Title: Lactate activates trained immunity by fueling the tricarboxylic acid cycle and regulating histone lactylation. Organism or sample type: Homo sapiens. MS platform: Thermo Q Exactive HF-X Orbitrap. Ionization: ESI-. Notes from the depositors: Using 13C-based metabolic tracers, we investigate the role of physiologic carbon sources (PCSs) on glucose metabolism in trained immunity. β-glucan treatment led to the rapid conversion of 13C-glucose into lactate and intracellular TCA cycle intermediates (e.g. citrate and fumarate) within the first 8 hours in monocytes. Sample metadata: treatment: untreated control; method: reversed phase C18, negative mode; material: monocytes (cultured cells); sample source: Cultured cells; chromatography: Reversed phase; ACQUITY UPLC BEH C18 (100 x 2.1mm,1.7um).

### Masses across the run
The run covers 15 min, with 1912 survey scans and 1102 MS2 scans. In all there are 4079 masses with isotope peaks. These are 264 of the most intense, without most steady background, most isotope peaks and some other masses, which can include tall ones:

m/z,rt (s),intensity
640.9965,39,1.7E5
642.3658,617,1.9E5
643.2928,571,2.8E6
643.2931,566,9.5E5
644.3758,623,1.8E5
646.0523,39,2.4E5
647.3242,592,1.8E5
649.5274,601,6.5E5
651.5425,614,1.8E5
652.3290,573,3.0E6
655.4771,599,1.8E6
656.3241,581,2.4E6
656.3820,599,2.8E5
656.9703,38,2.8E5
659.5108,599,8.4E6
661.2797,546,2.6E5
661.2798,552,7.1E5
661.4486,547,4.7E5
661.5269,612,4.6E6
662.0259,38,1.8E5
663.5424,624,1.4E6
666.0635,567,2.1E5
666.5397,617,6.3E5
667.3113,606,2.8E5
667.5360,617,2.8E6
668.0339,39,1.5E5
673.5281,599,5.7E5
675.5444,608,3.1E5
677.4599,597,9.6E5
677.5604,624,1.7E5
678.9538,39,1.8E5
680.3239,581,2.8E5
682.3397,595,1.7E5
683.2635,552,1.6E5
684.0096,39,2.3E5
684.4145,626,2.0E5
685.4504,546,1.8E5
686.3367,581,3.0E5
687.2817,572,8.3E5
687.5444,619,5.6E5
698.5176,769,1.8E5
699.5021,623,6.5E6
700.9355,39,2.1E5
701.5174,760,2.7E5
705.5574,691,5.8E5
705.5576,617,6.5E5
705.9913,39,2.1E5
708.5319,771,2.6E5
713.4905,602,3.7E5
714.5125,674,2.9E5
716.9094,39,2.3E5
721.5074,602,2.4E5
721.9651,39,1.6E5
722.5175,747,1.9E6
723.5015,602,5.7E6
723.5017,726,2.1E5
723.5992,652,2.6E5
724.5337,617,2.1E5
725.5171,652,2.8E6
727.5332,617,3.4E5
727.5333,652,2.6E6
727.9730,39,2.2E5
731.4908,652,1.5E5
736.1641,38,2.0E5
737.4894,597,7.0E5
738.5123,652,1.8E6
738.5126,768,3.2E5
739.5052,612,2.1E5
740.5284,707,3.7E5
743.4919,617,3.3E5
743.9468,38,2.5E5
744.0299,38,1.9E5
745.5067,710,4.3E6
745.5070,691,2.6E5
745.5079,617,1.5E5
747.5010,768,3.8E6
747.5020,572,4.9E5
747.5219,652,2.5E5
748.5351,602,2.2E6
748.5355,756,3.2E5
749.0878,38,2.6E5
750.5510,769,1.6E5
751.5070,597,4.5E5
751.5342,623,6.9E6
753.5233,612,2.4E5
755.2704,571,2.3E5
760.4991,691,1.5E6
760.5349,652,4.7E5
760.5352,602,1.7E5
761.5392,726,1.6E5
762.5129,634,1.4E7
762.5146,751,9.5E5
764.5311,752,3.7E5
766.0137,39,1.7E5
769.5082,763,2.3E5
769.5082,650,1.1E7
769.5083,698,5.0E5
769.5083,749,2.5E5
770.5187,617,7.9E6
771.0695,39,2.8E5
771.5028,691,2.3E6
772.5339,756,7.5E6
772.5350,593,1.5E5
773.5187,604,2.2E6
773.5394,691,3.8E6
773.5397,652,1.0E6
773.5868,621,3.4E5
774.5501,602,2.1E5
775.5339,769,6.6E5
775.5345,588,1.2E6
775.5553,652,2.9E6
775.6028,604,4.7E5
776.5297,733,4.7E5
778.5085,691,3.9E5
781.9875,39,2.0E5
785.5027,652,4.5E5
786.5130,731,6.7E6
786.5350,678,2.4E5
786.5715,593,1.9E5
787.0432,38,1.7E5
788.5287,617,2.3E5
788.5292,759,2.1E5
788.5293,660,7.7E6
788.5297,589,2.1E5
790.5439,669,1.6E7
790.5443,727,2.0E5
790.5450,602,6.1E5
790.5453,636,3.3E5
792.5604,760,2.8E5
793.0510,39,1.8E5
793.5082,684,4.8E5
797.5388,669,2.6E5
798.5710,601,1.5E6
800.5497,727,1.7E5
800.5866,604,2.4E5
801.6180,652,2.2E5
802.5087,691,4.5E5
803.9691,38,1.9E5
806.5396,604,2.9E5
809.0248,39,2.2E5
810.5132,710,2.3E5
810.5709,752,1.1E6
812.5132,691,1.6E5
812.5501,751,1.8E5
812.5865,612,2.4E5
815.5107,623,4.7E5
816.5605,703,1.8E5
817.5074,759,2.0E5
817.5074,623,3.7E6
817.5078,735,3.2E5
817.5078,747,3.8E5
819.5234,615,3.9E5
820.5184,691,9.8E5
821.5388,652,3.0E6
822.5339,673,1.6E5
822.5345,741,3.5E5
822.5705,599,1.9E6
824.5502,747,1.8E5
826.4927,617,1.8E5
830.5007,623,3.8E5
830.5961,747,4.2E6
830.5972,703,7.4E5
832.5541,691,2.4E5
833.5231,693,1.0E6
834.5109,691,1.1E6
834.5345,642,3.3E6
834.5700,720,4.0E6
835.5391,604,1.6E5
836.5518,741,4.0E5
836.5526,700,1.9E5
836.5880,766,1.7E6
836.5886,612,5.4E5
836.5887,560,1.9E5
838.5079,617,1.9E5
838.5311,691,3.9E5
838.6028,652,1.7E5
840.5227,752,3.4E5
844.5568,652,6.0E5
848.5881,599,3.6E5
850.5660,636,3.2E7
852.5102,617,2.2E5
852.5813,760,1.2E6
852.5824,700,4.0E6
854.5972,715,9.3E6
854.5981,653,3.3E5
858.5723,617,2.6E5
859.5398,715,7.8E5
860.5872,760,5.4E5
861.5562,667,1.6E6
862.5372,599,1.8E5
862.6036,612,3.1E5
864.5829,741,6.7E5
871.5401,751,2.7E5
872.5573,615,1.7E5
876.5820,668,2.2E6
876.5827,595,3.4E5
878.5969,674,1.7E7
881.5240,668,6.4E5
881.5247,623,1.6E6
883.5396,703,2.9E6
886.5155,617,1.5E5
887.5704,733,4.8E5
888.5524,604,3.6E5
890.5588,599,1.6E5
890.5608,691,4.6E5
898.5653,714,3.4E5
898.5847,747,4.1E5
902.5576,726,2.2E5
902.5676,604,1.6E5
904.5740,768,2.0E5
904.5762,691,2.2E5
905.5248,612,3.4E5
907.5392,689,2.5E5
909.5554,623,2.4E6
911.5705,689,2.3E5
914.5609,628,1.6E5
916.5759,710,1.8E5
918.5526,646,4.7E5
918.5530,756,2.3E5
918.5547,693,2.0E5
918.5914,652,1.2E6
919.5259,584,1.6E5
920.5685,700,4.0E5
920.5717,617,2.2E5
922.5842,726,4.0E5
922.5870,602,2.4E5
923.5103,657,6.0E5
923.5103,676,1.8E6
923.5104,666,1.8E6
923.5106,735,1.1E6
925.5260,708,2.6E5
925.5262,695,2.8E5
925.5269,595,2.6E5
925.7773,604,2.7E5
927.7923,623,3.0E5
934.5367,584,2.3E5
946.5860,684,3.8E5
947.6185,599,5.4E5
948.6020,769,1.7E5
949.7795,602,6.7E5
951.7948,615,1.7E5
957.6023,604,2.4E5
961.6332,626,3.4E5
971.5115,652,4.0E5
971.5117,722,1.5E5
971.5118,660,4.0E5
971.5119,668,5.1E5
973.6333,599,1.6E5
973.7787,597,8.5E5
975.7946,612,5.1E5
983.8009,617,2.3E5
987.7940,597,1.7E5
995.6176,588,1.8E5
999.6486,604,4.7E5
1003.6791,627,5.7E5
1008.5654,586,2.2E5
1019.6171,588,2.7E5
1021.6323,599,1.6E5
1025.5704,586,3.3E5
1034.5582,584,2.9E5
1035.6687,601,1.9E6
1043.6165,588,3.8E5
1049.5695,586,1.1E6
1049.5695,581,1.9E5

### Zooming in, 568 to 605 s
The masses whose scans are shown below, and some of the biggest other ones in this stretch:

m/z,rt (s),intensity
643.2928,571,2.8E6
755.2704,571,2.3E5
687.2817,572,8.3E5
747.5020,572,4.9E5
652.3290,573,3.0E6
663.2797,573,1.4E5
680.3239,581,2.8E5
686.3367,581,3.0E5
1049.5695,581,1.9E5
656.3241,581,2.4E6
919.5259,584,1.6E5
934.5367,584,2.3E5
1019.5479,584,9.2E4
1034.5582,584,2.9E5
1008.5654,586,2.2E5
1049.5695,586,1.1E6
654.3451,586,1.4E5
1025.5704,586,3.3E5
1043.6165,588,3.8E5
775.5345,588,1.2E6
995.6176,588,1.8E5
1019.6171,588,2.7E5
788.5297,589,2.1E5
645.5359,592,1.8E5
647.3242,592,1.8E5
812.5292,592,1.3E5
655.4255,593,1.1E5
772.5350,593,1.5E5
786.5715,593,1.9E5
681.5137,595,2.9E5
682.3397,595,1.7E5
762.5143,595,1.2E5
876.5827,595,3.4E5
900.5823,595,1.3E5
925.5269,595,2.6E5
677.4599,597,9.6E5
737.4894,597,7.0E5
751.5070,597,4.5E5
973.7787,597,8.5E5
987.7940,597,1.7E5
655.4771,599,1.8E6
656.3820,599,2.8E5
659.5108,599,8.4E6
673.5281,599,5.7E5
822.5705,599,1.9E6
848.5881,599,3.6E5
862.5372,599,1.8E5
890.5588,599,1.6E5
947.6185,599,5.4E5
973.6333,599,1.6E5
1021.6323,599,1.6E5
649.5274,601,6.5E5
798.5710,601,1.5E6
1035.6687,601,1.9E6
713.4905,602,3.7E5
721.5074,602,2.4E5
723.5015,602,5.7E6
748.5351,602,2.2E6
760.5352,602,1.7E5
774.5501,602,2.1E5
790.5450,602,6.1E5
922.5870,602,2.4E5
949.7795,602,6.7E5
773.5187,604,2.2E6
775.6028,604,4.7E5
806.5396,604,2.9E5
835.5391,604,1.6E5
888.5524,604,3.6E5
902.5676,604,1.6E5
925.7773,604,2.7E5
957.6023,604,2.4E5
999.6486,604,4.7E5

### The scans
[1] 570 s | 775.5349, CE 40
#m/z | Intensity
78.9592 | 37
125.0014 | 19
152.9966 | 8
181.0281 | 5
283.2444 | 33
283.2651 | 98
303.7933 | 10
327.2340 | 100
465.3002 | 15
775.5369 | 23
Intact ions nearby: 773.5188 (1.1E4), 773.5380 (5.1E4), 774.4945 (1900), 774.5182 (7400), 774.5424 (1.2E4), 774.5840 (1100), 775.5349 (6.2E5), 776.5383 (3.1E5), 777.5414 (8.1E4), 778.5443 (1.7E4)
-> Tentatively CCC=CCC=CCC=CCC=CCC=CCCCC(=O)OC(COC(=O)CCCCCCCCCC=CCCCCCCCC)COP(=O)(O)OCC or a related isomer (C45H77O8P, [M-H]-). Class: Glycerophospholipids.
Peaks: 78.9592 = O3P- | 125.0014 = C2H6O4P- | 152.9966 = C3H6O5P- | 181.0281 = C5H10O5P- | 283.2444 = C21H31- | 283.2651 = C18H35O2- | 327.2340 = C22H31O2- | 775.5369 = C45H76O8P- precursor

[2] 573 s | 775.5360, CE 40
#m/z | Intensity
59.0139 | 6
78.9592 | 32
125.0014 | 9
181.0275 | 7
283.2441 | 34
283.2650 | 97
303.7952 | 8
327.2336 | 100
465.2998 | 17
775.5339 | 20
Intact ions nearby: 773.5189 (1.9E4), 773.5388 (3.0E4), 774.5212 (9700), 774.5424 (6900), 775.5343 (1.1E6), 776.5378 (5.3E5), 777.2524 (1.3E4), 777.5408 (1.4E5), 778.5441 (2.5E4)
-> Tentatively CCC=CCC=CCC=CCC=CCC=CCCCC(=O)OC(COC(=O)CCCCCCCCCC=CCCCCCCCC)COP(=O)(O)OCC or a related isomer (C45H77O8P, [M-H]-). Class: Glycerophospholipids.
Peaks: 59.0139 = C2H3O2- | 78.9592 = O3P- | 125.0014 = C2H6O4P- | 181.0275 = C5H10O5P- | 283.2441 = C21H31- | 283.2650 = C18H35O2- | 327.2336 = C22H31O2- | 775.5339 = C45H76O8P- precursor

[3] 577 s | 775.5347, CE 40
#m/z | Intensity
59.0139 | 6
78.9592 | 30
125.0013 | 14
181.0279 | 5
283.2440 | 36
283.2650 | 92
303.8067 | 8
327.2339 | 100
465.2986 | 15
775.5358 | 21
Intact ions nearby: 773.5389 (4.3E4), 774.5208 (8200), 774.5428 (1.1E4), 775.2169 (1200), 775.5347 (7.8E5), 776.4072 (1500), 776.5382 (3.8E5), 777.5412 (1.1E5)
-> Tentatively CCC=CCC=CCC=CCC=CCC=CCCCC(=O)OC(COC(=O)CCCCCCCCCC=CCCCCCCCC)COP(=O)(O)OCC or a related isomer (C45H77O8P, [M-H]-). Class: Glycerophospholipids.
Peaks: 59.0139 = C2H3O2- | 78.9592 = O3P- | 125.0013 = C2H6O4P- | 181.0279 = C5H10O5P- | 283.2440 = C21H31- | 283.2650 = C18H35O2- | 327.2339 = C22H31O2- | 465.2986 = C23H46O7P- | 775.5358 = C45H76O8P- precursor

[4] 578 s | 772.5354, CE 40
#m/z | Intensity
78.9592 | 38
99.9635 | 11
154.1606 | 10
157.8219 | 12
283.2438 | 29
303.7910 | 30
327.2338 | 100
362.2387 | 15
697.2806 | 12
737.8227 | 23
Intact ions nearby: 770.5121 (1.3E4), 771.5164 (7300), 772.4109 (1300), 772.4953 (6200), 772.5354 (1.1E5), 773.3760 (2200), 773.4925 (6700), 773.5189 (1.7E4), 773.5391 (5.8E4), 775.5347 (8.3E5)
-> Likely formula C45H76NO7P ([M-H]-, ion C45H75NO7P-). Class: Glycerophospholipids.
Peaks: 78.9592 = O3P- | 154.1606 = C10H20N- | 283.2438 = C21H31- | 327.2338 = C22H31O2-

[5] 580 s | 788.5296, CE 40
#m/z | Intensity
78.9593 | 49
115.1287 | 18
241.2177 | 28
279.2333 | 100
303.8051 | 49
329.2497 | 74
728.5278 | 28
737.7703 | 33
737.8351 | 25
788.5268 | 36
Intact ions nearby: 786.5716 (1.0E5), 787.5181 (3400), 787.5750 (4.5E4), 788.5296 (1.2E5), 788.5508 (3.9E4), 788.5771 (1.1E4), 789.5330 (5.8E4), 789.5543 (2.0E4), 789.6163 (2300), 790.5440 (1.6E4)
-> Likely formula C45H76NO8P ([M-H]-, ion C45H75NO8P-). Class: Glycerophospholipids.
Peaks: 78.9593 = O3P- | 241.2177 = C15H29O2- | 279.2333 = C18H31O2- | 329.2497 = C22H33O2- | 788.5268 = C45H75NO8P- precursor

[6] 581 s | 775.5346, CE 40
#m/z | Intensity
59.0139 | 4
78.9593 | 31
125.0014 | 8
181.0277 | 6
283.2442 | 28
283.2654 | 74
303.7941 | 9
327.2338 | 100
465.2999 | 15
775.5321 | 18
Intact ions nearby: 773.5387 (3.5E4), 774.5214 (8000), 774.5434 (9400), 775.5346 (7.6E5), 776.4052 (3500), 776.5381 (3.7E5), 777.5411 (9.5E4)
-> Tentatively CCC=CCC=CCC=CCC=CCC=CCCCC(=O)OC(COC(=O)CCCCCCCCCC=CCCCCCCCC)COP(=O)(O)OCC or a related isomer (C45H77O8P, [M-H]-). Class: Glycerophospholipids.
Peaks: 59.0139 = C2H3O2- | 78.9593 = O3P- | 125.0014 = C2H6O4P- | 181.0277 = C5H10O5P- | 283.2442 = C21H31- | 283.2654 = C18H35O2- | 327.2338 = C22H31O2- | 775.5321 = C45H76O8P- precursor

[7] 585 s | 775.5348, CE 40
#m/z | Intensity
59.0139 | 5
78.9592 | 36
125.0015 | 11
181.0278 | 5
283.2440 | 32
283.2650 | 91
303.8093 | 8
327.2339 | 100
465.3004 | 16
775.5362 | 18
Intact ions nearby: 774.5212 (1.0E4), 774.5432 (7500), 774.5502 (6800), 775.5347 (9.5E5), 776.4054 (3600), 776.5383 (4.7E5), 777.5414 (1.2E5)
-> Tentatively CCC=CCC=CCC=CCC=CCC=CCCCC(=O)OC(COC(=O)CCCCCCCCCC=CCCCCCCCC)COP(=O)(O)OCC or a related isomer (C45H77O8P, [M-H]-). Class: Glycerophospholipids.
Peaks: 59.0139 = C2H3O2- | 78.9592 = O3P- | 125.0015 = C2H6O4P- | 181.0278 = C5H10O5P- | 283.2440 = C21H31- | 283.2650 = C18H35O2- | 327.2339 = C22H31O2- | 775.5362 = C45H76O8P- precursor

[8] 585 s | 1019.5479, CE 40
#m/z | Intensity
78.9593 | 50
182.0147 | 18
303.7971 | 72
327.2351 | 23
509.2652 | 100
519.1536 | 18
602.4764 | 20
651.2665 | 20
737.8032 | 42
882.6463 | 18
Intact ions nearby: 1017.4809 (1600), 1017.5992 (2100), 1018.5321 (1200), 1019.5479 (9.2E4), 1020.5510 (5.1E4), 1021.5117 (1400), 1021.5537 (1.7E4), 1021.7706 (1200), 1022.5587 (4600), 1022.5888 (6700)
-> Ion formula probably C54H85O14P2-. Another ion of the same compound would help confirm this.

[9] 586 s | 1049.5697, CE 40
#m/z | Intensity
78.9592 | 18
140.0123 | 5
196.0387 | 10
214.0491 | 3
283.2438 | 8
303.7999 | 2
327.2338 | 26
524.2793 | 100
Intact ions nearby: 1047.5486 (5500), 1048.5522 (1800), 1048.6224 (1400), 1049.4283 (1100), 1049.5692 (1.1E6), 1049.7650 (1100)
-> Ion formula probably C54H87N2O14P2-. Some main peaks are unassigned, so the spectrum may be mixed.

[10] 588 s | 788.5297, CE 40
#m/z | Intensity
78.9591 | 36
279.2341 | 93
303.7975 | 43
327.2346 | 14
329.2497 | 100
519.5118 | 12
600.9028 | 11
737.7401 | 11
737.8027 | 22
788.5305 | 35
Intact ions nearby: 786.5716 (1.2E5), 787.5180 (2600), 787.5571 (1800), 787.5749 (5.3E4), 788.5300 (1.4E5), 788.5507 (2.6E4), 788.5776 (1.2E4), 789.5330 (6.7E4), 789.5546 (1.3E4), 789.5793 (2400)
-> Likely formula C45H76NO8P ([M-H]-, ion C45H75NO8P-). Class: Glycerophospholipids.
Peaks: 78.9591 = O3P- | 279.2341 = C18H31O2- | 327.2346 = C22H31O2- | 329.2497 = C22H33O2- | 788.5305 = C45H75NO8P- precursor

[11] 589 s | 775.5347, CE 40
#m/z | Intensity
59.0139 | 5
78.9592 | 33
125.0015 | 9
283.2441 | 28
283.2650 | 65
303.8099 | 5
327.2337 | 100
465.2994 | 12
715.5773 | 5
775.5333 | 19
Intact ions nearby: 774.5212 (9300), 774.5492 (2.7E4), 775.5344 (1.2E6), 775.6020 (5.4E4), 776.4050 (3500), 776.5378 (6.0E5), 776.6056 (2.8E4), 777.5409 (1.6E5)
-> Tentatively CCC=CCC=CCC=CCC=CCC=CCCCC(=O)OC(COC(=O)CCCCCCCCCC=CCCCCCCCC)COP(=O)(O)OCC or a related isomer (C45H77O8P, [M-H]-). Class: Glycerophospholipids.
Peaks: 59.0139 = C2H3O2- | 78.9592 = O3P- | 125.0015 = C2H6O4P- | 283.2441 = C21H31- | 283.2650 = C18H35O2- | 327.2337 = C22H31O2- | 465.2994 = C23H46O7P- | 775.5333 = C45H76O8P- precursor

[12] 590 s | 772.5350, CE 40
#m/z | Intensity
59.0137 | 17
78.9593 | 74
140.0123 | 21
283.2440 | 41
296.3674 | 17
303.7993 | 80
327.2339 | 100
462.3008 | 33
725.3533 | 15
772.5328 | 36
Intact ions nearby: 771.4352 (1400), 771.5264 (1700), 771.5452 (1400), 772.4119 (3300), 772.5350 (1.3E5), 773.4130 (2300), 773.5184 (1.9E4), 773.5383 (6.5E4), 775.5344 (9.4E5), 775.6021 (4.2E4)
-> Lipid PE O-40:8 (C45H76NO7P, [M-H]-); chains and positions are not fixed.
Peaks: 59.0137 = C2H3O2- | 78.9593 = O3P- | 140.0123 = C2H7NO4P- | 283.2440 = C21H31- | 327.2339 = C22H31O2- | 772.5328 = C45H75NO7P- precursor

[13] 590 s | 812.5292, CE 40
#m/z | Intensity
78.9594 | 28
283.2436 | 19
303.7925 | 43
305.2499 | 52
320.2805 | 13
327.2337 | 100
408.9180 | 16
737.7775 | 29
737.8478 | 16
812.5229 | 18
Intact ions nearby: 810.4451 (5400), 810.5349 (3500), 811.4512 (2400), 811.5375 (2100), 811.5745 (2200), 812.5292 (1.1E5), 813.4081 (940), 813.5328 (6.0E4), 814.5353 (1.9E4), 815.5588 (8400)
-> Likely formula C47H76NO8P ([M-H]-, ion C47H75NO8P-). Class: Glycerophospholipids.
Peaks: 78.9594 = O3P- | 283.2436 = C21H31- | 305.2499 = C20H33O2- | 320.2805 = C17H38NO4- | 327.2337 = C22H31O2- | 812.5229 = C47H75NO8P- precursor

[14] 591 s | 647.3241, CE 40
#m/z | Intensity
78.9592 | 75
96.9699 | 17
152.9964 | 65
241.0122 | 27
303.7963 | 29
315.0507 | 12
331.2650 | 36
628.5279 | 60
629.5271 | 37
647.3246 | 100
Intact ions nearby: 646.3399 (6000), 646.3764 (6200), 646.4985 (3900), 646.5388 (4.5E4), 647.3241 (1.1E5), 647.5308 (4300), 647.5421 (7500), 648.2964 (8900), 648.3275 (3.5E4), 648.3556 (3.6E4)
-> Level 3: LPI 22:4 | C31H53O12P | [M-H]-. Double-bond position and branching are not determined.
Peaks: 78.9592 = O3P- | 96.9699 = H2O4P- | 152.9964 = C3H6O5P- | 241.0122 = C6H10O8P- | 331.2650 = C22H35O2- | 647.3246 = C31H52O12P- precursor

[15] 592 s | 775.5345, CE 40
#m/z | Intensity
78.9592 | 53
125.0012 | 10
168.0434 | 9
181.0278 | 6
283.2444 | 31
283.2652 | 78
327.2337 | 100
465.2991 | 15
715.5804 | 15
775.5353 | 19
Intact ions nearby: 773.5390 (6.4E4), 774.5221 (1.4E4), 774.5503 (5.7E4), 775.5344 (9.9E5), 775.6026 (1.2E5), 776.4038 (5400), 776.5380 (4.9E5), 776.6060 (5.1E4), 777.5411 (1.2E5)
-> Tentatively CCC=CCC=CCC=CCC=CCC=CCCCC(=O)OC(COC(=O)CCCCCCCCCC=CCCCCCCCC)COP(=O)(O)OCC or a related isomer (C45H77O8P, [M-H]-). Class: Glycerophospholipids.
Peaks: 78.9592 = O3P- | 125.0012 = C2H6O4P- | 181.0278 = C5H10O5P- | 283.2444 = C21H31- | 283.2652 = C18H35O2- | 327.2337 = C22H31O2- | 465.2991 = C23H46O7P- | 775.5353 = C45H76O8P- precursor

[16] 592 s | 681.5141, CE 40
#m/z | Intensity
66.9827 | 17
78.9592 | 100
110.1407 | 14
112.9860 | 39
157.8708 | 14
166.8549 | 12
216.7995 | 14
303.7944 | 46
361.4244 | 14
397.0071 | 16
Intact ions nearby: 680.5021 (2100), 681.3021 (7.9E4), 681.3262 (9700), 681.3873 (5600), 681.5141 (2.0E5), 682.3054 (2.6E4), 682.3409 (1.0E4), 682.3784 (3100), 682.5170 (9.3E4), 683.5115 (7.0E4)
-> Reads as inorganic or metal-containing ion.

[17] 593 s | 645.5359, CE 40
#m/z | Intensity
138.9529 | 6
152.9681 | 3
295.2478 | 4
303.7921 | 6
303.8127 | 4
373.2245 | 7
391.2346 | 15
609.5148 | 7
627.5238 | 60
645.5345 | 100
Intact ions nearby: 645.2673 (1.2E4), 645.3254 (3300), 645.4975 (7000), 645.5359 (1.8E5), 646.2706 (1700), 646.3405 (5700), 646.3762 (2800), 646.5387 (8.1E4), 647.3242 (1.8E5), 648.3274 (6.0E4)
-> Reads as inorganic or metal-containing ion.

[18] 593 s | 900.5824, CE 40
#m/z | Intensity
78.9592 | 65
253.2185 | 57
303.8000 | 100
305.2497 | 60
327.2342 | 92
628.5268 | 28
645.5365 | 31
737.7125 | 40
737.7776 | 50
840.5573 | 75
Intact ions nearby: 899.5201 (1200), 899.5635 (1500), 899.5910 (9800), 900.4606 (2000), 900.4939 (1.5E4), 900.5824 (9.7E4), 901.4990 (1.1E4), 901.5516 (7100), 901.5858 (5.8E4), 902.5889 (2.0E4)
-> PC 20:3_22:6, C50H82NO8P, [M+HCOO]-; phosphatidylcholine by its class-specific fragments.
Peaks: 78.9592 = O3P- | 253.2185 = C16H29O2- | 305.2497 = C20H33O2- | 327.2342 = C22H31O2- | 645.5365 = C41H74O3P- | 840.5573 = C49H79NO8P- (loss of C2H4O2)

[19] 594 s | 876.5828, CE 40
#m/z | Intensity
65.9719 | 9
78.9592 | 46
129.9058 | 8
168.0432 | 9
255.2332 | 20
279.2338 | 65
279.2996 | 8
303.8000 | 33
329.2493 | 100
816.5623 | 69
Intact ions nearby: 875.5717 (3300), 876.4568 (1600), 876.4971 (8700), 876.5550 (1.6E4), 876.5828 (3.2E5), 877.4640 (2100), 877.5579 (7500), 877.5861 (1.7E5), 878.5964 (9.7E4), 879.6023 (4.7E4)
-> The fragments point to phosphatidylcholine: PC 18:2_22:5, C48H82NO8P, [M+HCOO]-.
Peaks: 78.9592 = O3P- | 168.0432 = C4H11NO4P- | 255.2332 = C16H31O2- | 279.2338 = C18H31O2- | 329.2493 = C22H33O2-

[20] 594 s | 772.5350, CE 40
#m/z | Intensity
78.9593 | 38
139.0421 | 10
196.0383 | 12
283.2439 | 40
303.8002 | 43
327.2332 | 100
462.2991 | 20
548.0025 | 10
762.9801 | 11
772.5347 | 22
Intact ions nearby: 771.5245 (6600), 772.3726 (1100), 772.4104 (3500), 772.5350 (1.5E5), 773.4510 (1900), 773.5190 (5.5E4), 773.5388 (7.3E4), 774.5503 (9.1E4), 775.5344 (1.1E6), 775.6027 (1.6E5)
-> Lipid PE O-40:8 (C45H76NO7P, [M-H]-); chains and positions are not fixed.
Peaks: 78.9593 = O3P- | 196.0383 = C5H11NO5P- | 283.2439 = C21H31- | 327.2332 = C22H31O2- | 462.2991 = C23H45NO6P- | 772.5347 = C45H75NO7P- precursor

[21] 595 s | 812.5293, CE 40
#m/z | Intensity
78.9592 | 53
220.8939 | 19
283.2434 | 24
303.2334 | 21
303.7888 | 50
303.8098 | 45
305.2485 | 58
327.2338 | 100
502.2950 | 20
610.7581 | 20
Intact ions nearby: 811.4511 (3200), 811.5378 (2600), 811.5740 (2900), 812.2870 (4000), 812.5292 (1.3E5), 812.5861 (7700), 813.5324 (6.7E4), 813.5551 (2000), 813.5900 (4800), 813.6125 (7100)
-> Lipid PE 42:9 (C47H76NO8P, [M-H]-); chains and positions are not fixed.
Peaks: 78.9592 = O3P- | 283.2434 = C21H31- | 303.2334 = C20H31O2- | 305.2485 = C20H33O2- | 327.2338 = C22H31O2-

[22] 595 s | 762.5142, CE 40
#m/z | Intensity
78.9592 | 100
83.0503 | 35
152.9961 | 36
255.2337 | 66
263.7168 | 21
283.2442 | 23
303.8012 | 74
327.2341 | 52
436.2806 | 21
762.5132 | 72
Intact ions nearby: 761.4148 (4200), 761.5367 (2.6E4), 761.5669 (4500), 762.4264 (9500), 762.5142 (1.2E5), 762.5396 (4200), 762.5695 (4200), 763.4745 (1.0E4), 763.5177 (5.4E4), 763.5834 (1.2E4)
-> Probably PE 38:6, C43H74NO8P, as [M-H]-.
Peaks: 78.9592 = O3P- | 83.0503 = C5H7O- | 152.9961 = C3H6O5P- | 255.2337 = C16H31O2- | 283.2442 = C21H31- | 327.2341 = C22H31O2- | 762.5132 = C43H73NO8P- precursor

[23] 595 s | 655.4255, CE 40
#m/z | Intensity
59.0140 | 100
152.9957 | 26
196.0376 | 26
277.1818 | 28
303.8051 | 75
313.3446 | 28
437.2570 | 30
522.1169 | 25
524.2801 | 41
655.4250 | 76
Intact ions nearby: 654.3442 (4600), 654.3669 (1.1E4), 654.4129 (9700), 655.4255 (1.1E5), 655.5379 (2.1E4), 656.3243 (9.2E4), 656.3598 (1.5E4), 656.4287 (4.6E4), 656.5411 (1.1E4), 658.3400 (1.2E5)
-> No confident match or formula.

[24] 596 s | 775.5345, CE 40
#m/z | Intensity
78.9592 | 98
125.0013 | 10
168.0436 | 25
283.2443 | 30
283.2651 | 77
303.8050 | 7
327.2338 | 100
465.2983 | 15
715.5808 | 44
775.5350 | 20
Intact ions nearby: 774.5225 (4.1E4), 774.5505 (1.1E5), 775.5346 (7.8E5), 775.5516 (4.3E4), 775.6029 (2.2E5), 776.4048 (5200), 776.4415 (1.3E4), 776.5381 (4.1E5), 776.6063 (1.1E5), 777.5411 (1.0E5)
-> Tentatively CCC=CCC=CCC=CCC=CCC=CCCCC(=O)OC(COC(=O)CCCCCCCCCC=CCCCCCCCC)COP(=O)(O)OCC or a related isomer (C45H77O8P, [M-H]-). Class: Glycerophospholipids.
Peaks: 78.9592 = O3P- | 125.0013 = C2H6O4P- | 168.0436 = C8H8O4-• | 283.2443 = C21H31- | 283.2651 = C18H35O2- | 327.2338 = C22H31O2- | 465.2983 = C23H46O7P- | 775.5350 = C45H76O8P- precursor

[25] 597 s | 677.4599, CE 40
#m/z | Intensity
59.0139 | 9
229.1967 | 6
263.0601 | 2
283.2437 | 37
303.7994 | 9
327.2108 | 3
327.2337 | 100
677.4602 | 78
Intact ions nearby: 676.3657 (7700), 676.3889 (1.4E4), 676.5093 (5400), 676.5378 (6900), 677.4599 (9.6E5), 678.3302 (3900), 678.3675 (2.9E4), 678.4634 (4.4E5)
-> Composition C44H62NaO4-; not identified further. Another ion of the same compound would help confirm this.
Peaks: 59.0139 = C2H3O2- | 229.1967 = C17H25- | 283.2437 = C21H31- | 327.2337 = C22H31O2- | 677.4602 = C44H62NaO4- precursor

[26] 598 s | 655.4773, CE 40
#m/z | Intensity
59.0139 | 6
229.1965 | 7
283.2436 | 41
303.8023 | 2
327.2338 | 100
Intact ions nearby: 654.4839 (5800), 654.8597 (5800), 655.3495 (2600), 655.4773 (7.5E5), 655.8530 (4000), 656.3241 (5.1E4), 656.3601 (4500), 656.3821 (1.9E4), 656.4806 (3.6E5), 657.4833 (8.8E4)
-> Composition C44H63O4-; not identified further. Class: Fatty Acyls.
Peaks: 59.0139 = C2H3O2- | 229.1965 = C17H25- | 283.2436 = C21H31- | 327.2338 = C22H31O2-

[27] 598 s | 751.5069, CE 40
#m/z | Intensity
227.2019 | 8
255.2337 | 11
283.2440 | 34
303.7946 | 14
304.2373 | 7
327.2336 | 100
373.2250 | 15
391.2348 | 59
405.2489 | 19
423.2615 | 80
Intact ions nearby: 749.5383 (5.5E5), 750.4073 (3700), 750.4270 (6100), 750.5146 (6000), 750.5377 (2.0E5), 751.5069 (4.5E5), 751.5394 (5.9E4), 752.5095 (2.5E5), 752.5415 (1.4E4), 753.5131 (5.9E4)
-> Candidate ion formulas, none certain: C41H72N2O8P-, score 0.54. Assuming C41H72N2O8P-: assigned ions: 327.2336 C22H31O2-, 283.2440 C21H31-, 255.2337 C16H31O2-, 227.2019 C14H27O2-.

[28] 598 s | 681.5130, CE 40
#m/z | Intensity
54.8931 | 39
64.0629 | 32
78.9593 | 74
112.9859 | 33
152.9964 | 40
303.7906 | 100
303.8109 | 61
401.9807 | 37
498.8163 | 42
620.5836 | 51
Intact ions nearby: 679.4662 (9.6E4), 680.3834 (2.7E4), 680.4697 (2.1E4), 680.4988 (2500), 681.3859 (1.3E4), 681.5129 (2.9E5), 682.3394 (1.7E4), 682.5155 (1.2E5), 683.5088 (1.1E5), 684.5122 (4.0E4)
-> Reads as inorganic or metal-containing ion.

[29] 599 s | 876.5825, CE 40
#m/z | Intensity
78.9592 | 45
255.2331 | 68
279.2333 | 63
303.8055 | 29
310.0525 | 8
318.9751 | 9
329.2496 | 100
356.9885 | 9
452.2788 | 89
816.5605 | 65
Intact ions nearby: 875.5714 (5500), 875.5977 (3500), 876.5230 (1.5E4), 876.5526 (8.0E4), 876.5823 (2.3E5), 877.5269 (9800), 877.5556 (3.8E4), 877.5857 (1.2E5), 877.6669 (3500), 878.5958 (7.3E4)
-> Lipid: PC 18:2_22:5 (C48H82NO8P, [M+HCOO]-).
Peaks: 78.9592 = O3P- | 255.2331 = C16H31O2- | 279.2333 = C18H31O2- | 329.2496 = C22H33O2- | 452.2788 = C21H43NO7P-

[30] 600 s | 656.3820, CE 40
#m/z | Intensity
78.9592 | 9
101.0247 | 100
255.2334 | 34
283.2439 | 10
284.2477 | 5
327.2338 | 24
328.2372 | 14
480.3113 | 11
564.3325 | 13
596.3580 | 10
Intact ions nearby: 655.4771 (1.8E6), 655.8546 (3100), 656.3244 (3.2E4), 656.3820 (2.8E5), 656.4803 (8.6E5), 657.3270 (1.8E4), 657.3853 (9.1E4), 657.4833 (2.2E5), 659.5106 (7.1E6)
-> Tentatively the lipid PC 21:0;O2 (C29H58NO10P, [M+HCOO]-). The spectrum may be mixed.
Peaks: 78.9592 = O3P- | 101.0247 = C4H5O3- | 255.2334 = C16H31O2- | 283.2439 = C21H31- | 327.2338 = C22H31O2- | 480.3113 = C23H47NO7P- | 564.3325 = C27H51NO9P- (loss of C3H8O3) | 596.3580 = C28H55NO10P- (loss of C2H4O2)

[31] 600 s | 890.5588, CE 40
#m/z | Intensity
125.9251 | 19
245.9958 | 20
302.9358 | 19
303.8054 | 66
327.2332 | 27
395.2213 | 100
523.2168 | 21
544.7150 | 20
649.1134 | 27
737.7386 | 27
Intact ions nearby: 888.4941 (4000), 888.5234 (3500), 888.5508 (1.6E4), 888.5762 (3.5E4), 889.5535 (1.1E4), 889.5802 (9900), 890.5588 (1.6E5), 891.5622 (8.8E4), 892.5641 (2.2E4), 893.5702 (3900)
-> Ion formula probably C47H82NNaO11P-. Another ion of the same compound would help confirm this. Some main peaks are unassigned, so the spectrum may be mixed.

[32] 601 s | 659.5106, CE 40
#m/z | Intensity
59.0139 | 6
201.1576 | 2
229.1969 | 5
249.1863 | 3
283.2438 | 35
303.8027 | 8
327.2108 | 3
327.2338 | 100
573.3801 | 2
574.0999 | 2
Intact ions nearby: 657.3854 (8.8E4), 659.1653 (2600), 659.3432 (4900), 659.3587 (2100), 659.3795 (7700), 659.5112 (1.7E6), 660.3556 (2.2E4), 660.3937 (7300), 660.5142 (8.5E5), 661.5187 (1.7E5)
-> Candidate ion formulas, none certain: C44H67O4-, score 0.28.

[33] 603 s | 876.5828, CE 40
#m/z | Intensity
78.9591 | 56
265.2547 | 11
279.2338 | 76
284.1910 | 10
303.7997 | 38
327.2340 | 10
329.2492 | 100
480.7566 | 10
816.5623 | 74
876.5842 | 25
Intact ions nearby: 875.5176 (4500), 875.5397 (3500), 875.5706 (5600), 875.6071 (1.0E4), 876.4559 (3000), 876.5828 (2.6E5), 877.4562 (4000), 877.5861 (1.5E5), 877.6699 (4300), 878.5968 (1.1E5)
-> PC 18:2_22:5, C48H82NO8P, [M+HCOO]-; phosphatidylcholine by its class-specific fragments.
Peaks: 78.9591 = O3P- | 265.2547 = C18H33O- | 279.2338 = C18H31O2- | 327.2340 = C22H31O2- | 329.2492 = C22H33O2- | 876.5842 = C49H83NO10P- precursor

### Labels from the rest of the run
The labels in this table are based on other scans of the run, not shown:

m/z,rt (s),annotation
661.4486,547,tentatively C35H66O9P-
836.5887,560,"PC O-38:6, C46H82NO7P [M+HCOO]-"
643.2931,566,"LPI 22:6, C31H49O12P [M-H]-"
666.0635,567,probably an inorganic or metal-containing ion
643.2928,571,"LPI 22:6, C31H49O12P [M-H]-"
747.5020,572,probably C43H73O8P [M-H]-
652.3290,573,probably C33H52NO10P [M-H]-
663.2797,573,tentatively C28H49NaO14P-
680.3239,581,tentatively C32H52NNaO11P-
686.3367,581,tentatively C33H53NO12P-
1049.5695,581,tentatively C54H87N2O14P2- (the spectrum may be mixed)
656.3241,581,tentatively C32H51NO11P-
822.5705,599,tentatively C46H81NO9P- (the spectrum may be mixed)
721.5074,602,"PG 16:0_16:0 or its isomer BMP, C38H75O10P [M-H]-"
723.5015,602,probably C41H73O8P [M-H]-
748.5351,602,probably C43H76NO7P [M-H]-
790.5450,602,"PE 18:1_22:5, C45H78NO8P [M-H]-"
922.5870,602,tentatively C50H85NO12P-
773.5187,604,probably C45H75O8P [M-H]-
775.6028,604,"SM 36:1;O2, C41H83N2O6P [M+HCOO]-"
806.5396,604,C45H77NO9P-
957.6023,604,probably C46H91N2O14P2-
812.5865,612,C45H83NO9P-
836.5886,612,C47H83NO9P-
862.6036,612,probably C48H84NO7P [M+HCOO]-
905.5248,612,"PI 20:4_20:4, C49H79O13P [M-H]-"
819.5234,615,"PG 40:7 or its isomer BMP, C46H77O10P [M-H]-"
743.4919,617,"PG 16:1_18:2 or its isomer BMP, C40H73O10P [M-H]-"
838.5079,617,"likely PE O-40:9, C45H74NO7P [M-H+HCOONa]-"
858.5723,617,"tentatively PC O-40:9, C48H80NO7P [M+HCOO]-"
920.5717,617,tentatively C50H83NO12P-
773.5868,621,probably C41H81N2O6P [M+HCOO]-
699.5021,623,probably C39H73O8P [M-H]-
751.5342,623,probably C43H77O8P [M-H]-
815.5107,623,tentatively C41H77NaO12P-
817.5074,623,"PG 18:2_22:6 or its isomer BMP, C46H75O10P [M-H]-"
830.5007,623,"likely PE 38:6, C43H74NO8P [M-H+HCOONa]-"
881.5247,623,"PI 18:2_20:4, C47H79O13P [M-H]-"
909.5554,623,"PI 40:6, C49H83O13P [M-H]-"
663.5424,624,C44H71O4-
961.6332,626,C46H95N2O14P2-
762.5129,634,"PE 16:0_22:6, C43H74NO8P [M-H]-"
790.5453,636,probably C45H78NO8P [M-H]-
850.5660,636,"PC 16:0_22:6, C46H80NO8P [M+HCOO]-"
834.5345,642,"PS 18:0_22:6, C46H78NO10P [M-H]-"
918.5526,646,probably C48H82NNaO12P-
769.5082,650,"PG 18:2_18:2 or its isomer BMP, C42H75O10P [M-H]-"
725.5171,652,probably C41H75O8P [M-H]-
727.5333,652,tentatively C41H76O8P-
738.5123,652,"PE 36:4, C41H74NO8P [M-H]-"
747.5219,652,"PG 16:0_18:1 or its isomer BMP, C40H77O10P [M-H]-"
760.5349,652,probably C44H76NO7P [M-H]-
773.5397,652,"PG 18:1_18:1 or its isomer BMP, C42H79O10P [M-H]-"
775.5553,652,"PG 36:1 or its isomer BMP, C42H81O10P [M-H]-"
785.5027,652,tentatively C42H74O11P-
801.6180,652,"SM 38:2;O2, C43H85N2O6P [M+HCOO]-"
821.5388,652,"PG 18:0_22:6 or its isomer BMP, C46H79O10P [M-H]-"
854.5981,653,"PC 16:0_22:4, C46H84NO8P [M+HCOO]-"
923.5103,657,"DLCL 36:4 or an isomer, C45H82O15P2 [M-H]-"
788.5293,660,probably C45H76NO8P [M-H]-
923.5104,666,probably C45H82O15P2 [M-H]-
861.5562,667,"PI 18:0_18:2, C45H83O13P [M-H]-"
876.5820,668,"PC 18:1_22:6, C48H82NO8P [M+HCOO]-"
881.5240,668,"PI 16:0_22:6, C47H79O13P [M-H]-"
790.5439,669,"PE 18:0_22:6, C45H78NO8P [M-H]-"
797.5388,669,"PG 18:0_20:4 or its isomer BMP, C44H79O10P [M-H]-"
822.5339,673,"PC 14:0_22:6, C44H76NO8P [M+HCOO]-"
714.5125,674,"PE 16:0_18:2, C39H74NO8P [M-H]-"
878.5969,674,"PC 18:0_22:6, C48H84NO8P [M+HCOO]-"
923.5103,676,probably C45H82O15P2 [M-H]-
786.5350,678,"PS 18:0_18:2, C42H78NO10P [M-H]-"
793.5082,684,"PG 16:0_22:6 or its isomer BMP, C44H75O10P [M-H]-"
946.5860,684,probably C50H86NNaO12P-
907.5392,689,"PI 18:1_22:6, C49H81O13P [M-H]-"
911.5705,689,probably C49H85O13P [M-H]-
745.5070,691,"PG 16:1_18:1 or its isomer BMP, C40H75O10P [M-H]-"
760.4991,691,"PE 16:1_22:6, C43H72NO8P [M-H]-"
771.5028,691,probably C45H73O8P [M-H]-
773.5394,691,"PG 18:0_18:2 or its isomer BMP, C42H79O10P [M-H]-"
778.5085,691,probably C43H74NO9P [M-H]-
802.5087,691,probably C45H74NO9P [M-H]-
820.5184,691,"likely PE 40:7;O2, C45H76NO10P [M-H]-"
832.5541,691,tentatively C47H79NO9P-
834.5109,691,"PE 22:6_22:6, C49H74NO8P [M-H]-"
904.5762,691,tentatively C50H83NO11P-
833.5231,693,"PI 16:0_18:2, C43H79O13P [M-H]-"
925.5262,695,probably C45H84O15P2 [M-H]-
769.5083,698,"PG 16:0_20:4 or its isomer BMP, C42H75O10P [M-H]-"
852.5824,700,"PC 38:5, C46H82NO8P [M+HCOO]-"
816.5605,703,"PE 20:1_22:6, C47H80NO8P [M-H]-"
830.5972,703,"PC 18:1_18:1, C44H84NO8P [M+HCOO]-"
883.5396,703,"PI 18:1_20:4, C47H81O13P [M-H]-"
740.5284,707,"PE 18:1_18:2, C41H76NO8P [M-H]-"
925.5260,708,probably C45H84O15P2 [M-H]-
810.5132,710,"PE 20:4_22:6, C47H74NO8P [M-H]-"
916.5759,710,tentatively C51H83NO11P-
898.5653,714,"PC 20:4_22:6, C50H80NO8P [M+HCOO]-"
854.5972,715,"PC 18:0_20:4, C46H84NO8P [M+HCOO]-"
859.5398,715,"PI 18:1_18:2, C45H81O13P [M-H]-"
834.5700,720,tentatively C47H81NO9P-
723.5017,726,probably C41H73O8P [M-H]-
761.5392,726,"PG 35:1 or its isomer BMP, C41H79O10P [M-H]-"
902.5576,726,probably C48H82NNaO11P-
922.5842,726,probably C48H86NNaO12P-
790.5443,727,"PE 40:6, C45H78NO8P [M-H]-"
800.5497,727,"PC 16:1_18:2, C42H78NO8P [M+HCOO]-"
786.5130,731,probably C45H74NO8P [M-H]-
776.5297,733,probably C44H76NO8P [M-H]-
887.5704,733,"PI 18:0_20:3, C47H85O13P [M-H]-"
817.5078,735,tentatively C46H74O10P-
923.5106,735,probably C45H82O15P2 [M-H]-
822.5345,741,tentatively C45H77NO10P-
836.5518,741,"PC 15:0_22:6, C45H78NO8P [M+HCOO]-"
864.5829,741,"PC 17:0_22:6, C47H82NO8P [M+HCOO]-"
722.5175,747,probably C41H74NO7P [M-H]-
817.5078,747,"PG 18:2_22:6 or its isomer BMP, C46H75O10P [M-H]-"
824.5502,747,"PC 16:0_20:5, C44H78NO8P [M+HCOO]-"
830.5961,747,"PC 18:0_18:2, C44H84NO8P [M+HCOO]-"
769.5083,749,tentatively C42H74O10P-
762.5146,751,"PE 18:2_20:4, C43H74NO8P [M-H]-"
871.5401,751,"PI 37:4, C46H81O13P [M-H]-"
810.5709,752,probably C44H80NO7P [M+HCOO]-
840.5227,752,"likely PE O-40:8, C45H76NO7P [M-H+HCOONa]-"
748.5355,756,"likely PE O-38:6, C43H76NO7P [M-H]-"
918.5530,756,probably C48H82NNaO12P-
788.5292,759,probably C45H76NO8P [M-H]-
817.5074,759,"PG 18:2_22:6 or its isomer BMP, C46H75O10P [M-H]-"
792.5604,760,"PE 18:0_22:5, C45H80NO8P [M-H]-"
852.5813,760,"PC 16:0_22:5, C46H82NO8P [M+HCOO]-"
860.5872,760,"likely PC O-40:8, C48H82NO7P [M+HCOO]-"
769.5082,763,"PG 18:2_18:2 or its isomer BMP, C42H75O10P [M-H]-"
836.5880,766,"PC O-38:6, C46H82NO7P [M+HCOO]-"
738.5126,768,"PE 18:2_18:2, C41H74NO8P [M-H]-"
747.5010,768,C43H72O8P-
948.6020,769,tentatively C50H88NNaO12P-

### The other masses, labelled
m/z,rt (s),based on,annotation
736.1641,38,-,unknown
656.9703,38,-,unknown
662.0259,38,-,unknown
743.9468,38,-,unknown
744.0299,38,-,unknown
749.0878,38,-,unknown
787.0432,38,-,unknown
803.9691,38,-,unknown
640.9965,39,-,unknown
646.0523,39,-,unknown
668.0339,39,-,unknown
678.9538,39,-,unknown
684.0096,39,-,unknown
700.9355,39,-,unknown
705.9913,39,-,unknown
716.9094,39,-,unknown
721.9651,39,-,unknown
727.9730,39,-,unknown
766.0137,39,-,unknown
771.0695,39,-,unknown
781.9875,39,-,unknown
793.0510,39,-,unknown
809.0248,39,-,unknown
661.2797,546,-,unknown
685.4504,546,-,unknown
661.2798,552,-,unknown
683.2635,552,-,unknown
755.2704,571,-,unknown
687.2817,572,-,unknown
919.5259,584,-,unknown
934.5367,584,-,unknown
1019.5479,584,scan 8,tentatively C54H85O14P2-
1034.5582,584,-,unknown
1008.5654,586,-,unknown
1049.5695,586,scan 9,tentatively C54H87N2O14P2- (the spectrum may be mixed)
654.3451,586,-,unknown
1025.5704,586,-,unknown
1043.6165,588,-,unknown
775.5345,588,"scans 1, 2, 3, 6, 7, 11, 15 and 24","tentatively CCC=CCC=CCC=CCC=CCC=CCCCC(=O)OC(COC(=O)CCCCCCCCCC=CCCCCCCCC)COP(=O)(O)OCC or an isomer, C45H77O8P [M-H]-"
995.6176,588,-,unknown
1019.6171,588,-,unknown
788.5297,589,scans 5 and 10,probably C45H76NO8P [M-H]-
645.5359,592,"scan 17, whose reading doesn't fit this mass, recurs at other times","unknown (perhaps background, or a peak's tail)"
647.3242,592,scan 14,"LPI 22:4, C31H53O12P [M-H]-"
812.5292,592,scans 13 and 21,"PE 42:9, C47H76NO8P [M-H]-"
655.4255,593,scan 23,unknown
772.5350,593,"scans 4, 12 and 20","PE O-40:8, C45H76NO7P [M-H]-"
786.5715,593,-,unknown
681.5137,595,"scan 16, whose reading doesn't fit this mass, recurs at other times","unknown (perhaps background, or a peak's tail)"
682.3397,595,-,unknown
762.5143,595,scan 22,"likely PE 38:6, C43H74NO8P [M-H]-"
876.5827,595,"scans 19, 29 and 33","PC 18:2_22:5, C48H82NO8P [M+HCOO]-"
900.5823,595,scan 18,"PC 20:3_22:6, C50H82NO8P [M+HCOO]-"
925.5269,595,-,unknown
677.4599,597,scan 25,probably C44H62NaO4-
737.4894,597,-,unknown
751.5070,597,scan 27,unknown
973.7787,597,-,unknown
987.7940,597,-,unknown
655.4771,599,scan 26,C44H63O4-
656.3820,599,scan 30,"tentatively PC 21:0;O2, C29H58NO10P [M+HCOO]- (the spectrum may be mixed)"
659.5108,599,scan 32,unknown
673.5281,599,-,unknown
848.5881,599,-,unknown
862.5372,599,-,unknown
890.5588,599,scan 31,tentatively C47H82NNaO11P- (the spectrum may be mixed)
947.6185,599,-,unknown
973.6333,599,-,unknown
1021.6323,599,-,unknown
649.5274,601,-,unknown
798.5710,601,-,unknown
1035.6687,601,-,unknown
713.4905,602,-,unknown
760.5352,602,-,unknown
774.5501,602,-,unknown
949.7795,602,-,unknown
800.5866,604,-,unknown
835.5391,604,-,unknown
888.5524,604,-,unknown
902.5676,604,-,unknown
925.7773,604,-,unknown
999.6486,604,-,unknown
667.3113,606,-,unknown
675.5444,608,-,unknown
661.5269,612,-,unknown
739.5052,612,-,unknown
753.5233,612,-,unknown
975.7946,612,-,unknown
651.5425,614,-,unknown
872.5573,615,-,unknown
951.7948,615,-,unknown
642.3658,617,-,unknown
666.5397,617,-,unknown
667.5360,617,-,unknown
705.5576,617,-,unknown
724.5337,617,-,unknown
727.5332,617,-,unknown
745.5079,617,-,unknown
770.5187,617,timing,probably [M-H]- of the molecule that gives 838.5079 (likely PE O-40:9)
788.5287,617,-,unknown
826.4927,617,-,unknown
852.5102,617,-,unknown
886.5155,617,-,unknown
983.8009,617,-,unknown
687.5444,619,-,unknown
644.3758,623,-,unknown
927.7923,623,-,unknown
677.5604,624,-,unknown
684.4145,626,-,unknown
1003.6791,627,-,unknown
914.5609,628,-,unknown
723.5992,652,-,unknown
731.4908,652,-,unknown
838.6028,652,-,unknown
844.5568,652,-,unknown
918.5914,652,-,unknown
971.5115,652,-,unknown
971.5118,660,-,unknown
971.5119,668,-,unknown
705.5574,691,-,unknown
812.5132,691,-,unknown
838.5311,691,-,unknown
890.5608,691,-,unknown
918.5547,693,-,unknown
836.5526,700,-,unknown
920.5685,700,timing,probably [M+HCOO+HCOONa]- of the molecule that gives 852.5824 (PC 38:5)
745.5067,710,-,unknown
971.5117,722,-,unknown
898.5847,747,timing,probably [M+HCOO+HCOONa]- of the molecule that gives 830.5961 (PC 18:0_18:2)
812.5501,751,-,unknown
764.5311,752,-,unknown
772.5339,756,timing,probably [M-H]- of the molecule that gives 840.5227 (likely PE O-40:8)
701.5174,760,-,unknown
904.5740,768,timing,probably [M+HCOO+HCOONa]- of the molecule that gives 836.5880 (PC O-38:6)
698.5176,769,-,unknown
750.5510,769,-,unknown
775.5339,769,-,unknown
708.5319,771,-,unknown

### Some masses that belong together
- At 617 s, 2 masses probably come from one molecule, likely PE O-40:9 (C45H74NO7P): 838.5079 [M-H+HCOONa]- and 770.5187 [M-H]-.
- At 700 s, 2 masses probably come from one molecule, PC 38:5 (C46H82NO8P): 852.5824 [M+HCOO]- and 920.5685 [M+HCOO+HCOONa]-.
- At 747 s, 2 masses probably come from one molecule, PC 18:0_18:2 (C44H84NO8P): 830.5961 [M+HCOO]- and 898.5847 [M+HCOO+HCOONa]-.
- At 752 s, 2 masses probably come from one molecule, likely PE O-40:8 (C45H76NO7P): 840.5227 [M-H+HCOONa]- and 772.5339 [M-H]-.
- At 766 s, 2 masses probably come from one molecule, PC O-38:6 (C46H82NO7P): 836.5880 [M+HCOO]- and 904.5740 [M+HCOO+HCOONa]-.